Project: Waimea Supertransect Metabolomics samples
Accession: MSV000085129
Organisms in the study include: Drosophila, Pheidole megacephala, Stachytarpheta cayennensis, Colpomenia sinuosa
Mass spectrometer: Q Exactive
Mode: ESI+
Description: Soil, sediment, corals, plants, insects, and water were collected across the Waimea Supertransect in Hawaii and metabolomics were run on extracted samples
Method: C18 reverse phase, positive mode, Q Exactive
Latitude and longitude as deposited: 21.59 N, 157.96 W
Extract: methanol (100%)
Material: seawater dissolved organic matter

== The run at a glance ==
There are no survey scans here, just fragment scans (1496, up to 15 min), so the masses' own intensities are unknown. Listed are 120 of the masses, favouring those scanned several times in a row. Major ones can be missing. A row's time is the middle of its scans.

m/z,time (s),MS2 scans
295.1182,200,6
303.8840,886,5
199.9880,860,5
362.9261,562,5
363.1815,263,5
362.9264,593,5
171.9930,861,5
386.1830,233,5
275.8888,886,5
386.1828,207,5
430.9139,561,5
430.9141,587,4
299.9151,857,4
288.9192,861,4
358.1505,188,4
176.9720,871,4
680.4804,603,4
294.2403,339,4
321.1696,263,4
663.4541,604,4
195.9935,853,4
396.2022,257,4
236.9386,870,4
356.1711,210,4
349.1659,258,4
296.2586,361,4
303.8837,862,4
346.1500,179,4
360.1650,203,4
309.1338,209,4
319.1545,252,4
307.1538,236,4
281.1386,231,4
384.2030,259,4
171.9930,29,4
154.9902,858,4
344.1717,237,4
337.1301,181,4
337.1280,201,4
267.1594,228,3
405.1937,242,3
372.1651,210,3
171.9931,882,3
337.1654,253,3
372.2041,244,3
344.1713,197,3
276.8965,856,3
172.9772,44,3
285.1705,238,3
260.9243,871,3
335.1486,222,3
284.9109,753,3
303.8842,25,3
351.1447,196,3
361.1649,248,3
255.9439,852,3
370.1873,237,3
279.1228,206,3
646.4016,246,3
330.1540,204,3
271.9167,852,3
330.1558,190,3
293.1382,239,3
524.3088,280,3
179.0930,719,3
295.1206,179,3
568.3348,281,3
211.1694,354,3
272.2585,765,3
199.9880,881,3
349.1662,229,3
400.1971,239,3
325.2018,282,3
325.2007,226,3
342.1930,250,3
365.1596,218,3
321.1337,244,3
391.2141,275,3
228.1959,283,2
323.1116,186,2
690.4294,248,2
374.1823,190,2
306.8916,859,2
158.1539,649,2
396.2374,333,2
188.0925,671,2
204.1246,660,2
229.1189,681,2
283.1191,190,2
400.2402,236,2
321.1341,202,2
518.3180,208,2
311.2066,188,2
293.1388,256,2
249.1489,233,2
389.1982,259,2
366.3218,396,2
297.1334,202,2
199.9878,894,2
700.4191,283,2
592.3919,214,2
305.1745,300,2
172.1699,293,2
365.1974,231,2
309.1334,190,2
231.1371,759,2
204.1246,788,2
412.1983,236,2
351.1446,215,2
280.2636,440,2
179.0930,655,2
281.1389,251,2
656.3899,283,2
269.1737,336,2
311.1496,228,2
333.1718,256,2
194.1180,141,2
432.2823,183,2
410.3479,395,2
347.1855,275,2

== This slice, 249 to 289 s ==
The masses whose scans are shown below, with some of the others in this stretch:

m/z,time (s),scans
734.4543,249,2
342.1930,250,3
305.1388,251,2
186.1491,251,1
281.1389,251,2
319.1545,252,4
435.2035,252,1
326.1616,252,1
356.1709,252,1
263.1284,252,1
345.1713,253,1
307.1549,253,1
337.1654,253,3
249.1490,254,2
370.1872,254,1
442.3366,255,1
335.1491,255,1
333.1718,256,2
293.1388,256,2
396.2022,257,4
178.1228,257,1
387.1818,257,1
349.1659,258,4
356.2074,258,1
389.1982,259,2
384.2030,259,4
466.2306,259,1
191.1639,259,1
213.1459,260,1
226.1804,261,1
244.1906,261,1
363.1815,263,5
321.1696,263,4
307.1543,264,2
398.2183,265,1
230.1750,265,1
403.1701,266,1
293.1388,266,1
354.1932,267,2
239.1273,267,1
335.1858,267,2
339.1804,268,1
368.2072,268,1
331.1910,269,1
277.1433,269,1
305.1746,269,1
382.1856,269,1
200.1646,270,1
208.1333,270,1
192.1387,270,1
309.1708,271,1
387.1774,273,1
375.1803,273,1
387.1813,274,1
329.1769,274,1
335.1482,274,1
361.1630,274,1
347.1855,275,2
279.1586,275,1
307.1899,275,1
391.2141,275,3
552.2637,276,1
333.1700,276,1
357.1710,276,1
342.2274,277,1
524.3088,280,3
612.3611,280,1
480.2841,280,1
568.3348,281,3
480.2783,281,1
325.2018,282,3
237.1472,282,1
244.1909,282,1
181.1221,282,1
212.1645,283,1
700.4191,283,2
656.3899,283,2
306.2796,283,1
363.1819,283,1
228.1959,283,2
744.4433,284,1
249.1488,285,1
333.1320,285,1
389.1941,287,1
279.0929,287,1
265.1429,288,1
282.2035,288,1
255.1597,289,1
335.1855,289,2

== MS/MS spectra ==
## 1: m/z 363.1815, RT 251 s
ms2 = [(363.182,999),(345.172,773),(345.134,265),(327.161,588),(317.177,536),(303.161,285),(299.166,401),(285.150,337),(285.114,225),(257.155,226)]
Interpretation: Likely formula C20H26O6 ([M+H]+, ion C20H27O6+). Confidence 0.86.
Peak formulas, by exact mass: 257.155 C17H21O2+ | 285.114 C17H17O4+ | 285.150 C18H21O3+ | 299.166 C19H23O3+ | 303.161 C18H23O4+ | 317.177 C19H25O4+ | 327.161 C20H23O4+ | 345.172 C20H25O5+ | 363.182 C20H27O6+ (precursor)

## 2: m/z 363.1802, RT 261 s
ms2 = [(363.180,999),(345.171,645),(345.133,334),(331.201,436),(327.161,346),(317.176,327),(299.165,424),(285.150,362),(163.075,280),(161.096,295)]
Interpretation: Likely formula C20H26O6 ([M+H]+, ion C20H27O6+). Confidence 0.84.
Peak formulas, by exact mass: 161.096 C11H13O+ | 163.075 C10H11O2+ | 285.150 C18H21O3+ | 299.165 C19H23O3+ | 317.176 C19H25O4+ | 327.161 C20H23O4+ | 345.171 C20H25O5+ | 363.180 C20H27O6+ (precursor)

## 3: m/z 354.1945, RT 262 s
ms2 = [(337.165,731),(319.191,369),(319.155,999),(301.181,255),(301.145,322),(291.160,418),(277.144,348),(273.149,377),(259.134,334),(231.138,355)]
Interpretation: Formula: undetermined. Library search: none.

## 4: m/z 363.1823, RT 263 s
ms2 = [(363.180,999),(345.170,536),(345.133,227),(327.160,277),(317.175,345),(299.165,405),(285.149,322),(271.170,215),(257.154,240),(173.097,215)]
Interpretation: Likely formula C20H26O6 ([M+H]+, ion C20H27O6+). Confidence 0.70.
Peak formulas, by exact mass: 173.097 C12H13O+ | 257.154 C17H21O2+ | 271.170 C18H23O2+ | 285.149 C18H21O3+ | 299.165 C19H23O3+ | 317.175 C19H25O4+ | 327.160 C20H23O4+ | 345.170 C20H25O5+ | 363.180 C20H27O6+ (precursor)

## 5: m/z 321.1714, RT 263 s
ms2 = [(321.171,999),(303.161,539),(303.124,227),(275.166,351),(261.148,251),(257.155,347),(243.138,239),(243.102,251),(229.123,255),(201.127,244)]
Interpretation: Likely formula C18H24O5 ([M+H]+, ion C18H25O5+). Confidence 0.86.
Peak formulas, by exact mass: 229.123 C15H17O2+ | 243.102 C15H15O3+ | 243.138 C16H19O2+ | 257.155 C17H21O2+ | 261.148 C16H21O3+ | 275.166 C17H23O3+ | 303.161 C18H23O4+ | 321.171 C18H25O5+ (precursor)

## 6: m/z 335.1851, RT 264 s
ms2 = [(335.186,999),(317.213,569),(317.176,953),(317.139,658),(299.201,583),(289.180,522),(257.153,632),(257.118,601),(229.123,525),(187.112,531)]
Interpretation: The ion is C19H27O5+. Confidence 0.95.
Peak formulas, by exact mass: 187.112 C13H15O+ | 229.123 C15H17O2+ | 257.118 C16H17O3+ | 257.153 C17H21O2+ | 289.180 C18H25O3+ | 317.176 C19H25O4+ | 335.186 C19H27O5+ (precursor)

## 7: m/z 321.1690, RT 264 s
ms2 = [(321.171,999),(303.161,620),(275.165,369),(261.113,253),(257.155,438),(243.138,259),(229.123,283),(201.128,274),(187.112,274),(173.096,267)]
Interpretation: The ion is C18H25O5+. Confidence 0.99.
Peak formulas, by exact mass: 173.096 C12H13O+ | 187.112 C13H15O+ | 201.128 C14H17O+ | 229.123 C15H17O2+ | 243.138 C16H19O2+ | 257.155 C17H21O2+ | 261.113 C15H17O4+ | 275.165 C17H23O3+ | 303.161 C18H23O4+ | 321.171 C18H25O5+ (precursor)

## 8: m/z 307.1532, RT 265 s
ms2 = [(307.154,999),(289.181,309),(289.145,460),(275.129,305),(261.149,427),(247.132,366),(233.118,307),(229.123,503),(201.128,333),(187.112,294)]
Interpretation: The ion is C17H23O5+. Confidence 1.00.
Peak formulas, by exact mass: 187.112 C13H15O+ | 201.128 C14H17O+ | 229.123 C15H17O2+ | 233.118 C14H17O3+ | 261.149 C16H21O3+ | 275.129 C16H19O4+ | 289.145 C17H21O4+ | 307.154 C17H23O5+ (precursor)

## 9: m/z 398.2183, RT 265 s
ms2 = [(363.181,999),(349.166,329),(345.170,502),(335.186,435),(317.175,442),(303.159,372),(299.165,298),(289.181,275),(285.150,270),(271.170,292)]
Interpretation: Likely formula C20H28O7 ([M+NH4]+, ion C20H32NO7+). Confidence 0.95.
Peak formulas, by exact mass: 271.170 C18H23O2+ | 285.150 C18H21O3+ | 289.181 C18H25O3+ | 299.165 C19H23O3+ | 303.159 C18H23O4+ | 317.175 C19H25O4+ | 335.186 C19H27O5+ | 345.170 C20H25O5+ | 349.166 C19H25O6+ | 363.181 C20H27O6+

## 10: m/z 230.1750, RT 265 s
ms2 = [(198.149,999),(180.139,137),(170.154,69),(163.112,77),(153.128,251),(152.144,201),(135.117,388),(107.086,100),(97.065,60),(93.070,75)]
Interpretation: Likely formula C12H23NO3 ([M+H]+, ion C12H24NO3+). Confidence 1.00. Class: Fatty Acyls.
Peak formulas, by exact mass: 93.070 C7H9+ | 97.065 C6H9O+ | 107.086 C8H11+ | 135.117 C10H15+ | 152.144 C10H18N+ | 153.128 C10H17O+ | 163.112 C11H15O+ | 170.154 C10H20NO+ | 180.139 C11H18NO+ | 198.149 C11H20NO2+

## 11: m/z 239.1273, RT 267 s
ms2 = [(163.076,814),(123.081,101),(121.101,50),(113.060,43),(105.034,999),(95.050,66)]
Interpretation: Likely formula C13H18O4 ([M+H]+, ion C13H19O4+). Confidence 0.97. Class: Benzene and substituted derivatives.
Peak formulas, by exact mass: 95.050 C6H7O+ | 105.034 C7H5O+ | 113.060 C6H9O2+ | 121.101 C9H13+ | 123.081 C8H11O+ | 163.076 C10H11O2+

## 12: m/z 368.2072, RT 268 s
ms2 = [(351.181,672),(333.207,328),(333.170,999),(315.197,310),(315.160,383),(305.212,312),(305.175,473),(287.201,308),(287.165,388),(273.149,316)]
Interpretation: Likely formula C19H26O6 ([M+NH4]+, ion C19H30NO6+). Confidence 0.95.
Peak formulas, by exact mass: 273.149 C17H21O3+ | 287.165 C18H23O3+ | 305.175 C18H25O4+ | 315.160 C19H23O4+ | 333.170 C19H25O5+ | 351.181 C19H27O6+

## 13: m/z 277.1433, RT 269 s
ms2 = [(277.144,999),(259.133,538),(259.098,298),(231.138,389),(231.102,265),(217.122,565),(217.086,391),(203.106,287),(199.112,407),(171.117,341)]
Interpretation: The ion is C16H21O4+. Confidence 1.00.
Peak formulas, by exact mass: 171.117 C13H15+ | 199.112 C14H15O+ | 203.106 C13H15O2+ | 217.086 C13H13O3+ | 217.122 C14H17O2+ | 231.102 C14H15O3+ | 231.138 C15H19O2+ | 259.133 C16H19O3+ | 277.144 C16H21O4+ (precursor)

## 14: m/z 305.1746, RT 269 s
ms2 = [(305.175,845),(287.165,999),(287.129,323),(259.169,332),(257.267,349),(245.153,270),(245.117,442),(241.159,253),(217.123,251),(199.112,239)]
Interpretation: The ion is C18H25O4+. Confidence 1.00.
Peak formulas, by exact mass: 199.112 C14H15O+ | 217.123 C14H17O2+ | 241.159 C17H21O+ | 245.117 C15H17O3+ | 245.153 C16H21O2+ | 259.169 C17H23O2+ | 287.165 C18H23O3+ | 305.175 C18H25O4+ (precursor)

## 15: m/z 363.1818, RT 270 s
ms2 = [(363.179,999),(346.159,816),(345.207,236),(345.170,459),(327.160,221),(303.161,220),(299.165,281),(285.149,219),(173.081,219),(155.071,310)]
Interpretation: Elutes with scan 9, and together they fit one molecule, C20H28O7, as [M+NH4]+ there and [M+H-H2O]+ here. The ion is then C20H27O6+.
Peak formulas, by exact mass: 155.071 C8H11O3+ | 173.081 C8H13O4+ | 285.149 C18H21O3+ | 299.165 C19H23O3+ | 303.161 C18H23O4+ | 327.160 C20H23O4+ | 345.170 C20H25O5+ | 363.179 C20H27O6+ (precursor)

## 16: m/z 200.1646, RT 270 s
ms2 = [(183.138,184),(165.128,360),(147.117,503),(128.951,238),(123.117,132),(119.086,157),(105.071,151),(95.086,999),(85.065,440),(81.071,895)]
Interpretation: The ion is C11H22NO2+. Confidence 0.96.
Peak formulas, by exact mass: 81.071 C6H9+ | 85.065 C5H9O+ | 95.086 C7H11+ | 105.071 C8H9+ | 119.086 C9H11+ | 123.117 C9H15+ | 147.117 C11H15+ | 165.128 C11H17O+ | 183.138 C11H19O2+

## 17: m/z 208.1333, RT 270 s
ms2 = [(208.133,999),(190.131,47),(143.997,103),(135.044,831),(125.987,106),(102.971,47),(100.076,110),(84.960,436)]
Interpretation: The ion is C12H18NO2+. Confidence 1.00. Class: Benzene and substituted derivatives.
Peak formulas, by exact mass: 100.076 C5H10NO+ | 135.044 C8H7O2+ | 208.133 C12H18NO2+ (precursor)

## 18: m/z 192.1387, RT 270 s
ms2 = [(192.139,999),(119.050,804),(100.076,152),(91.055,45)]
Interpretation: Best structure, with high confidence: DEET, CCN(CC)C(=O)c1cccc(C)c1 (C12H17NO, [M+H]+). Confidence 0.94. Class: Benzene and substituted derivatives.
Chance of each structure for C12H17NO [M+H]+: DEET, CCN(CC)C(=O)c1cccc(C)c1 94% | none of these 6%
Peak formulas, by exact mass: 91.055 C7H7+ (piece *c1cccc(C)c1) | 100.076 C5H10NO+ (piece *C(=O)N(CC)CC) | 119.050 C8H7O+ (piece *C(=O)c1cccc(C)c1) | 192.139 C12H18NO+ (precursor)

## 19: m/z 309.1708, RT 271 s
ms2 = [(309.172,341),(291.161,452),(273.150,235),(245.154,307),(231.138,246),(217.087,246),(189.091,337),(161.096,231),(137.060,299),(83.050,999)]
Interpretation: The ion is C17H25O5+. Confidence 0.99.
Peak formulas, by exact mass: 83.050 C5H7O+ | 137.060 C8H9O2+ | 161.096 C11H13O+ | 189.091 C12H13O2+ | 231.138 C15H19O2+ | 245.154 C16H21O2+ | 273.150 C17H21O3+ | 291.161 C17H23O4+ | 309.172 C17H25O5+ (precursor)

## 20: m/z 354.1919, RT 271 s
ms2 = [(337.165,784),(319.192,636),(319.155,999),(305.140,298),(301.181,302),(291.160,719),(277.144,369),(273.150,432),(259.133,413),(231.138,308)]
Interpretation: Likely formula C18H24O6 ([M+NH4]+, ion C18H28NO6+). Confidence 0.96.
Peak formulas, by exact mass: 231.138 C15H19O2+ | 259.133 C16H19O3+ | 273.150 C17H21O3+ | 277.144 C16H21O4+ | 291.160 C17H23O4+ | 305.140 C17H21O5+ | 319.155 C18H23O5+ | 337.165 C18H25O6+

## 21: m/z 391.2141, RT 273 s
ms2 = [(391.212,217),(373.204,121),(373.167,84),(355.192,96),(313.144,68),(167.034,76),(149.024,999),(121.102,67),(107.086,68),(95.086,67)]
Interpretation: Likely formula C22H30O6 ([M+H]+, ion C22H31O6+). Confidence 0.87.
Peak formulas, by exact mass: 95.086 C7H11+ | 107.086 C8H11+ | 121.102 C9H13+ | 149.024 C8H5O3+ | 167.034 C8H7O4+ | 313.144 C19H21O4+ | 355.192 C22H27O4+ | 373.204 C22H29O5+ | 391.212 C22H31O6+ (precursor)

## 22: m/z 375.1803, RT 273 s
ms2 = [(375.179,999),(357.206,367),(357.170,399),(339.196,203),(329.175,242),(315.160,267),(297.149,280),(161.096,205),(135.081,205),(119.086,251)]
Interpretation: The ion is C21H27O6+. Confidence 1.00.
Peak formulas, by exact mass: 119.086 C9H11+ | 135.081 C9H11O+ | 161.096 C11H13O+ | 297.149 C19H21O3+ | 315.160 C19H23O4+ | 329.175 C20H25O4+ | 357.170 C21H25O5+ | 375.179 C21H27O6+ (precursor)

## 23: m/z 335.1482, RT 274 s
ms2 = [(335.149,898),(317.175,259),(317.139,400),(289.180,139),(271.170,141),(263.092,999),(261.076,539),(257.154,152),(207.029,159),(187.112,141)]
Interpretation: Best ion formula, uncertain: C18H23O6+. Confidence 0.65.
Peak formulas, by exact mass: 187.112 C13H15O+ | 207.029 C10H7O5+ | 257.154 C17H21O2+ | 261.076 C14H13O5+ | 263.092 C14H15O5+ | 317.139 C18H21O5+ | 335.149 C18H23O6+ (precursor)

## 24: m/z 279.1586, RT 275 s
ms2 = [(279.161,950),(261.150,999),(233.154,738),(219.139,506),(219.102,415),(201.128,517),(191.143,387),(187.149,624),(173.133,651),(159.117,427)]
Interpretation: Likely formula C16H22O4 ([M+H]+, ion C16H23O4+). Confidence 0.85.
Peak formulas, by exact mass: 159.117 C12H15+ | 173.133 C13H17+ | 187.149 C14H19+ | 191.143 C13H19O+ | 201.128 C14H17O+ | 219.102 C13H15O3+ | 219.139 C14H19O2+ | 233.154 C15H21O2+ | 261.150 C16H21O3+ | 279.161 C16H23O4+ (precursor)

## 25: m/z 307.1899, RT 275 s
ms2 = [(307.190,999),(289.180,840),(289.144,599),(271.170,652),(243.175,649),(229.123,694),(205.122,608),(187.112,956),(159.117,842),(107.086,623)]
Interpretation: The ion is C18H27O4+. Confidence 1.00.
Peak formulas, by exact mass: 107.086 C8H11+ | 159.117 C12H15+ | 187.112 C13H15O+ | 229.123 C15H17O2+ | 243.175 C17H23O+ | 271.170 C18H23O2+ | 289.180 C18H25O3+ | 307.190 C18H27O4+ (precursor)

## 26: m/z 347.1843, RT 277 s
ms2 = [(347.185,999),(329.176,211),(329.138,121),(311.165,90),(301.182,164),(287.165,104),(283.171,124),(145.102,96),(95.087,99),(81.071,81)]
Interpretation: The ion is C20H27O5+. Confidence 1.00.
Peak formulas, by exact mass: 81.071 C6H9+ | 95.087 C7H11+ | 145.102 C11H13+ | 283.171 C19H23O2+ | 287.165 C18H23O3+ | 301.182 C19H25O3+ | 311.165 C20H23O3+ | 329.176 C20H25O4+ | 347.185 C20H27O5+ (precursor)

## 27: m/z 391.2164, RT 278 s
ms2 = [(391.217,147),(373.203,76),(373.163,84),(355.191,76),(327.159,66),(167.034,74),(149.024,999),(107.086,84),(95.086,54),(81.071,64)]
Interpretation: Probably not a sample metabolite as such: calcium adduct ion, CaC18H38NO3Cl+. Confidence 0.50.

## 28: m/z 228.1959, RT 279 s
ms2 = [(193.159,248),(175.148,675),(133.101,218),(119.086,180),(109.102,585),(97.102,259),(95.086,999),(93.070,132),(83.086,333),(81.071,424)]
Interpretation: The ion is C13H26NO2+. Confidence 1.00. Class: Fatty Acyls.
Peak formulas, by exact mass: 81.071 C6H9+ | 83.086 C6H11+ | 93.070 C7H9+ | 95.086 C7H11+ | 97.102 C7H13+ | 109.102 C8H13+ | 119.086 C9H11+ | 133.101 C10H13+ | 175.148 C13H19+ | 193.159 C13H21O+

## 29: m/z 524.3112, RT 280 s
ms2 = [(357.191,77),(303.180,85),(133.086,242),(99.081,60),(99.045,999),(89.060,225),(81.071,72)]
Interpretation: By mass alone: 99.081 C6H11O+, 99.045 C5H7O2+, 89.060 C4H9O2+, 81.071 C6H9+. Commonly read as 89.060 (polyethylene glycol unit), though other structures fit. Formula: undetermined. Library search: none.

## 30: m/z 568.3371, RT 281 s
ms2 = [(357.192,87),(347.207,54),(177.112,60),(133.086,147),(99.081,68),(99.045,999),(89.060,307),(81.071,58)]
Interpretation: By mass alone: 99.081 C6H11O+, 99.045 C5H7O2+, 89.060 C4H9O2+, 81.071 C6H9+. Commonly read as 89.060 (polyethylene glycol unit), though other structures fit. Formula: undetermined. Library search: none.

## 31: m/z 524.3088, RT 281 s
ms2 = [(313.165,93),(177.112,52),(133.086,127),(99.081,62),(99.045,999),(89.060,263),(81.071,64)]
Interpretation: Best ion formula, uncertain: C24H46NO11+. Confidence 0.53.
Peak formulas, by exact mass: 81.071 C6H9+ | 89.060 C4H9O2+ | 99.045 C5H7O2+ | 99.081 C6H11O+ | 133.086 C6H13O3+ | 177.112 C8H17O4+

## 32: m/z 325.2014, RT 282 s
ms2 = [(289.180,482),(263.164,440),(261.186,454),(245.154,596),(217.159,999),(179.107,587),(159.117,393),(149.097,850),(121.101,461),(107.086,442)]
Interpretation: The ion is C18H29O5+. Confidence 1.00.
Peak formulas, by exact mass: 107.086 C8H11+ | 121.101 C9H13+ | 149.097 C10H13O+ | 159.117 C12H15+ | 179.107 C11H15O2+ | 217.159 C15H21O+ | 245.154 C16H21O2+ | 261.186 C17H25O2+ | 263.164 C16H23O3+ | 289.180 C18H25O3+

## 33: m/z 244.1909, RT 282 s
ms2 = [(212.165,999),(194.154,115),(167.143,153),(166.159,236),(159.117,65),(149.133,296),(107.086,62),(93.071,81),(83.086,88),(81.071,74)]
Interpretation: Likely formula C13H25NO3 ([M+H]+, ion C13H26NO3+). Confidence 1.00. Class: Fatty Acyls.
Peak formulas, by exact mass: 81.071 C6H9+ | 83.086 C6H11+ | 93.071 C7H9+ | 107.086 C8H11+ | 149.133 C11H17+ | 159.117 C12H15+ | 166.159 C11H20N+ | 167.143 C11H19O+ | 194.154 C12H20NO+ | 212.165 C12H22NO2+

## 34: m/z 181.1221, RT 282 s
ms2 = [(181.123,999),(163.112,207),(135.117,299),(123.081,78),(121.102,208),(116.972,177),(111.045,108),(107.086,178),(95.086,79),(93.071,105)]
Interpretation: Tentative: Dihydroactinidiolide (C11H16O2, [M+H]+), CC1(C)CCCC2(C)OC(=O)C=C12, or a close isomer.
Peak formulas, by exact mass: 93.071 C7H9+ | 95.086 C7H11+ | 107.086 C8H11+ | 111.045 C6H7O2+ | 121.102 C9H13+ | 123.081 C8H11O+ | 135.117 C10H15+ | 163.112 C11H15O+ | 181.123 C11H17O2+ (precursor)

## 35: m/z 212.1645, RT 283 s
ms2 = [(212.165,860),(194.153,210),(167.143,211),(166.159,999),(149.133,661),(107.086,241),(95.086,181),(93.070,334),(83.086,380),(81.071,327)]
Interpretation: The ion is C12H22NO2+. Confidence 1.00.
Peak formulas, by exact mass: 81.071 C6H9+ | 83.086 C6H11+ | 93.070 C7H9+ | 95.086 C7H11+ | 107.086 C8H11+ | 149.133 C11H17+ | 166.159 C11H20N+ | 167.143 C11H19O+ | 212.165 C12H22NO2+ (precursor)

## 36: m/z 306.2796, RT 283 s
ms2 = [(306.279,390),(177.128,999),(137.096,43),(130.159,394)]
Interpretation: Likely formula C20H35NO ([M+H]+, ion C20H36NO+). Confidence 0.78. Class: Benzene and substituted derivatives.
Chance of each structure for C20H35NO [M+H]+: 2-tert-butyl-6-[(dibutylamino)methyl]-4-methylphenol, CCCCN(CCCC)Cc1cc(C)cc(C(C)(C)C)c1O 34% | 2-tert-butyl-4-[(dibutylamino)methyl]-6-methylphenol, CCCCN(CCCC)Cc1cc(C)c(O)c(C(C)(C)C)c1 4% | none of these 62%
Peak formulas, by exact mass: 130.159 C8H20N+ | 137.096 C9H13O+ | 177.128 C12H17O+ | 306.279 C20H36NO+ (precursor)

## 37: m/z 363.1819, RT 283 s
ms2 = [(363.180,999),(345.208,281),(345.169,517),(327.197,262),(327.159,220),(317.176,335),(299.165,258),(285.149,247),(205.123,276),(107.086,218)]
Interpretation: Best ion formula, uncertain: C20H27O6+. Confidence 0.59.
Peak formulas, by exact mass: 107.086 C8H11+ | 205.123 C13H17O2+ | 285.149 C18H21O3+ | 299.165 C19H23O3+ | 317.176 C19H25O4+ | 327.159 C20H23O4+ | 363.180 C20H27O6+ (precursor)

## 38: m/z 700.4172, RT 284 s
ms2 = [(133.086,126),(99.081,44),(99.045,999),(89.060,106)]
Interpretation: Likely formula C32H58O15 ([M+NH4]+, ion C32H62NO15+). Confidence 0.99. Class: Carboxylic acids and derivatives.
Peak formulas, by exact mass: 89.060 C4H9O2+ | 99.045 C5H7O2+ | 99.081 C6H11O+ | 133.086 C6H13O3+

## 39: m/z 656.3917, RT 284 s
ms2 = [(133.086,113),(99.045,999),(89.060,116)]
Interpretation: By mass alone: 99.045 C5H7O2+, 89.060 C4H9O2+. Tentative formulas, best first: C34H59NO9P+, score 0.47. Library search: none.

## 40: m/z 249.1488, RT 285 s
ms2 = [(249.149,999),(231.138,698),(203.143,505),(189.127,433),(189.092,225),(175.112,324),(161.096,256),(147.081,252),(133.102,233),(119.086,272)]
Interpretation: The ion is C15H21O3+. Confidence 1.00.
Peak formulas, by exact mass: 119.086 C9H11+ | 133.102 C10H13+ | 147.081 C10H11O+ | 161.096 C11H13O+ | 175.112 C12H15O+ | 189.092 C12H13O2+ | 189.127 C13H17O+ | 203.143 C14H19O+ | 231.138 C15H19O2+ | 249.149 C15H21O3+ (precursor)

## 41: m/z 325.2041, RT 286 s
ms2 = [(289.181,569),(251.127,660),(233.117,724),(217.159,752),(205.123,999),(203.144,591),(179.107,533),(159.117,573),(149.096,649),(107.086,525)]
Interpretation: By mass alone: 159.117 C12H15+, 107.086 C8H11+. Formula: undetermined. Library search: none.

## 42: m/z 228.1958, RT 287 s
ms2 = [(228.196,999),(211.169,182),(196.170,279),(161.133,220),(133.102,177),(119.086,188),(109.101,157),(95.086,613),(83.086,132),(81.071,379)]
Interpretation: Likely formula C13H25NO2 ([M+H]+, ion C13H26NO2+). Confidence 0.88.
Peak formulas, by exact mass: 81.071 C6H9+ | 83.086 C6H11+ | 95.086 C7H11+ | 109.101 C8H13+ | 119.086 C9H11+ | 133.102 C10H13+ | 161.133 C12H17+ | 196.170 C12H22NO+ | 211.169 C13H23O2+ | 228.196 C13H26NO2+ (precursor)

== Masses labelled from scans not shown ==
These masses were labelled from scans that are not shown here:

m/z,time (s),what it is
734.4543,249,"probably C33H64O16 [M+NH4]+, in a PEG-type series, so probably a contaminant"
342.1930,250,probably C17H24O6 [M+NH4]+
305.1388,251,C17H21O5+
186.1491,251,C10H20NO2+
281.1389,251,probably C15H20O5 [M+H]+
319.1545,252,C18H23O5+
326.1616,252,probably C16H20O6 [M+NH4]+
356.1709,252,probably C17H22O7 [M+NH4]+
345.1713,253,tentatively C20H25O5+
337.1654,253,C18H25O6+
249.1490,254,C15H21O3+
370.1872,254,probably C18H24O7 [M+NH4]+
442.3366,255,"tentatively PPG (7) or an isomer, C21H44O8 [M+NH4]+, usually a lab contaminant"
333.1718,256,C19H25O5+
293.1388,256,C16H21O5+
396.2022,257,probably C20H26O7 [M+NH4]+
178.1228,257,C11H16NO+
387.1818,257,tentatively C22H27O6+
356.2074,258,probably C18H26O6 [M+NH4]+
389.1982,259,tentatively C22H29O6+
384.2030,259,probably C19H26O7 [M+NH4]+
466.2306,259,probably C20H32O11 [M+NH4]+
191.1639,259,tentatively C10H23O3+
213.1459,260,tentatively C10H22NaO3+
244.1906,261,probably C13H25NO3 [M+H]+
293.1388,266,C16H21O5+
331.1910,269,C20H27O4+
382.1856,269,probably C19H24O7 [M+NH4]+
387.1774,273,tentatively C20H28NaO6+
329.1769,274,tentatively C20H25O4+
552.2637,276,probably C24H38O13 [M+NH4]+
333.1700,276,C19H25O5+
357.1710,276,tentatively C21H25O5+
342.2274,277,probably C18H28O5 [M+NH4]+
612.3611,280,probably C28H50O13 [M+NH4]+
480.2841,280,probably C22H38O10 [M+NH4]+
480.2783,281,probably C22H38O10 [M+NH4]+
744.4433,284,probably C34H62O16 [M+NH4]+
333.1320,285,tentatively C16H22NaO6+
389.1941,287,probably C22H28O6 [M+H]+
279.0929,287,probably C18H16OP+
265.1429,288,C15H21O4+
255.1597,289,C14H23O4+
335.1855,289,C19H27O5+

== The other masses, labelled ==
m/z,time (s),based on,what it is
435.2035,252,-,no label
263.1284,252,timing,probably [M+H-H2O]+ of the molecule that gives 281.1389 (C15H20O5)
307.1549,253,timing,probably [M+H-H2O]+ of the molecule that gives 342.1930 (C17H24O6)
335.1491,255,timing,probably [M+H-H2O]+ of the molecule that gives 370.1872 (C18H24O7)
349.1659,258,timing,probably [M+H-H2O]+ of the molecule that gives 384.2030 (C19H26O7)
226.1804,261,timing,probably [M+H-H2O]+ of the molecule that gives 244.1906 (C13H25NO3)
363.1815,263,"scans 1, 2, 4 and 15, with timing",probably [M+H-H2O]+ of the molecule that gives 398.2183 (C20H28O7)
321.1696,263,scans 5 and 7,probably C18H24O5 [M+H]+
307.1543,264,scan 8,C17H23O5+
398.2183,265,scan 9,probably C20H28O7 [M+NH4]+
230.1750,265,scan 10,probably C12H23NO3 [M+H]+
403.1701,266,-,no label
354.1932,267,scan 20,probably C18H24O6 [M+NH4]+
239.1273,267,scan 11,probably C13H18O4 [M+H]+
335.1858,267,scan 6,C19H27O5+
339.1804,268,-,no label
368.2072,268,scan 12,probably C19H26O6 [M+NH4]+
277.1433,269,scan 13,C16H21O4+
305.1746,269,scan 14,C18H25O4+
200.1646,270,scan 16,C11H22NO2+
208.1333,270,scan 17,C12H18NO2+
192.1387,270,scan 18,"DEET, C12H17NO [M+H]+"
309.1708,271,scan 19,C17H25O5+
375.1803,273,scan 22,C21H27O6+
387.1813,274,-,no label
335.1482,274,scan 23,tentatively C18H23O6+
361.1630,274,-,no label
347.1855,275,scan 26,C20H27O5+
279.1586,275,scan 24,probably C16H22O4 [M+H]+
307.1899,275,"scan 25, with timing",probably [M+H-H2O]+ of the molecule that gives 342.2274 (C18H28O5)
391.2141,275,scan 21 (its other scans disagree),probably C22H30O6 [M+H]+
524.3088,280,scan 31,tentatively C24H46NO11+
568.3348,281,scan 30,no label
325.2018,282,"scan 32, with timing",probably [M+H]+ of the molecule that gives 342.2274 (C18H28O5)
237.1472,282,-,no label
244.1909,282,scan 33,probably C13H25NO3 [M+H]+
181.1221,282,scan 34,"tentatively Dihydroactinidiolide or an isomer, C11H16O2 [M+H]+"
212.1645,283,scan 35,C12H22NO2+
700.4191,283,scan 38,probably C32H58O15 [M+NH4]+
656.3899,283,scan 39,no label
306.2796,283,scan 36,probably C20H35NO [M+H]+
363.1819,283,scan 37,tentatively C20H27O6+
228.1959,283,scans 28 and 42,probably C13H25NO2 [M+H]+
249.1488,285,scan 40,C15H21O3+
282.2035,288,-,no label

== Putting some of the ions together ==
- At 250 s, 2 masses probably come from one molecule, C17H24O6: 342.1930 [M+NH4]+ and 307.1549 [M+H-H2O]+.
- At 251 s, 2 masses probably come from one molecule, C15H20O5: 281.1389 [M+H]+ and 263.1284 [M+H-H2O]+.
- At 254 s, 2 masses probably come from one molecule, C18H24O7: 370.1872 [M+NH4]+ and 335.1491 [M+H-H2O]+.
- At 259 s, 2 masses probably come from one molecule, C19H26O7: 384.2030 [M+NH4]+ and 349.1659 [M+H-H2O]+.
- At 261 s, 2 masses probably come from one molecule, C13H25NO3: 244.1906 [M+H]+ and 226.1804 [M+H-H2O]+.
- At 265 s, 2 masses probably come from one molecule, C20H28O7: 398.2183 [M+NH4]+ and 363.1815 [M+H-H2O]+.
- At 277 s, 3 masses probably come from one molecule, C18H28O5: 342.2274 [M+NH4]+, 325.2018 [M+H]+ and 307.1899 [M+H-H2O]+.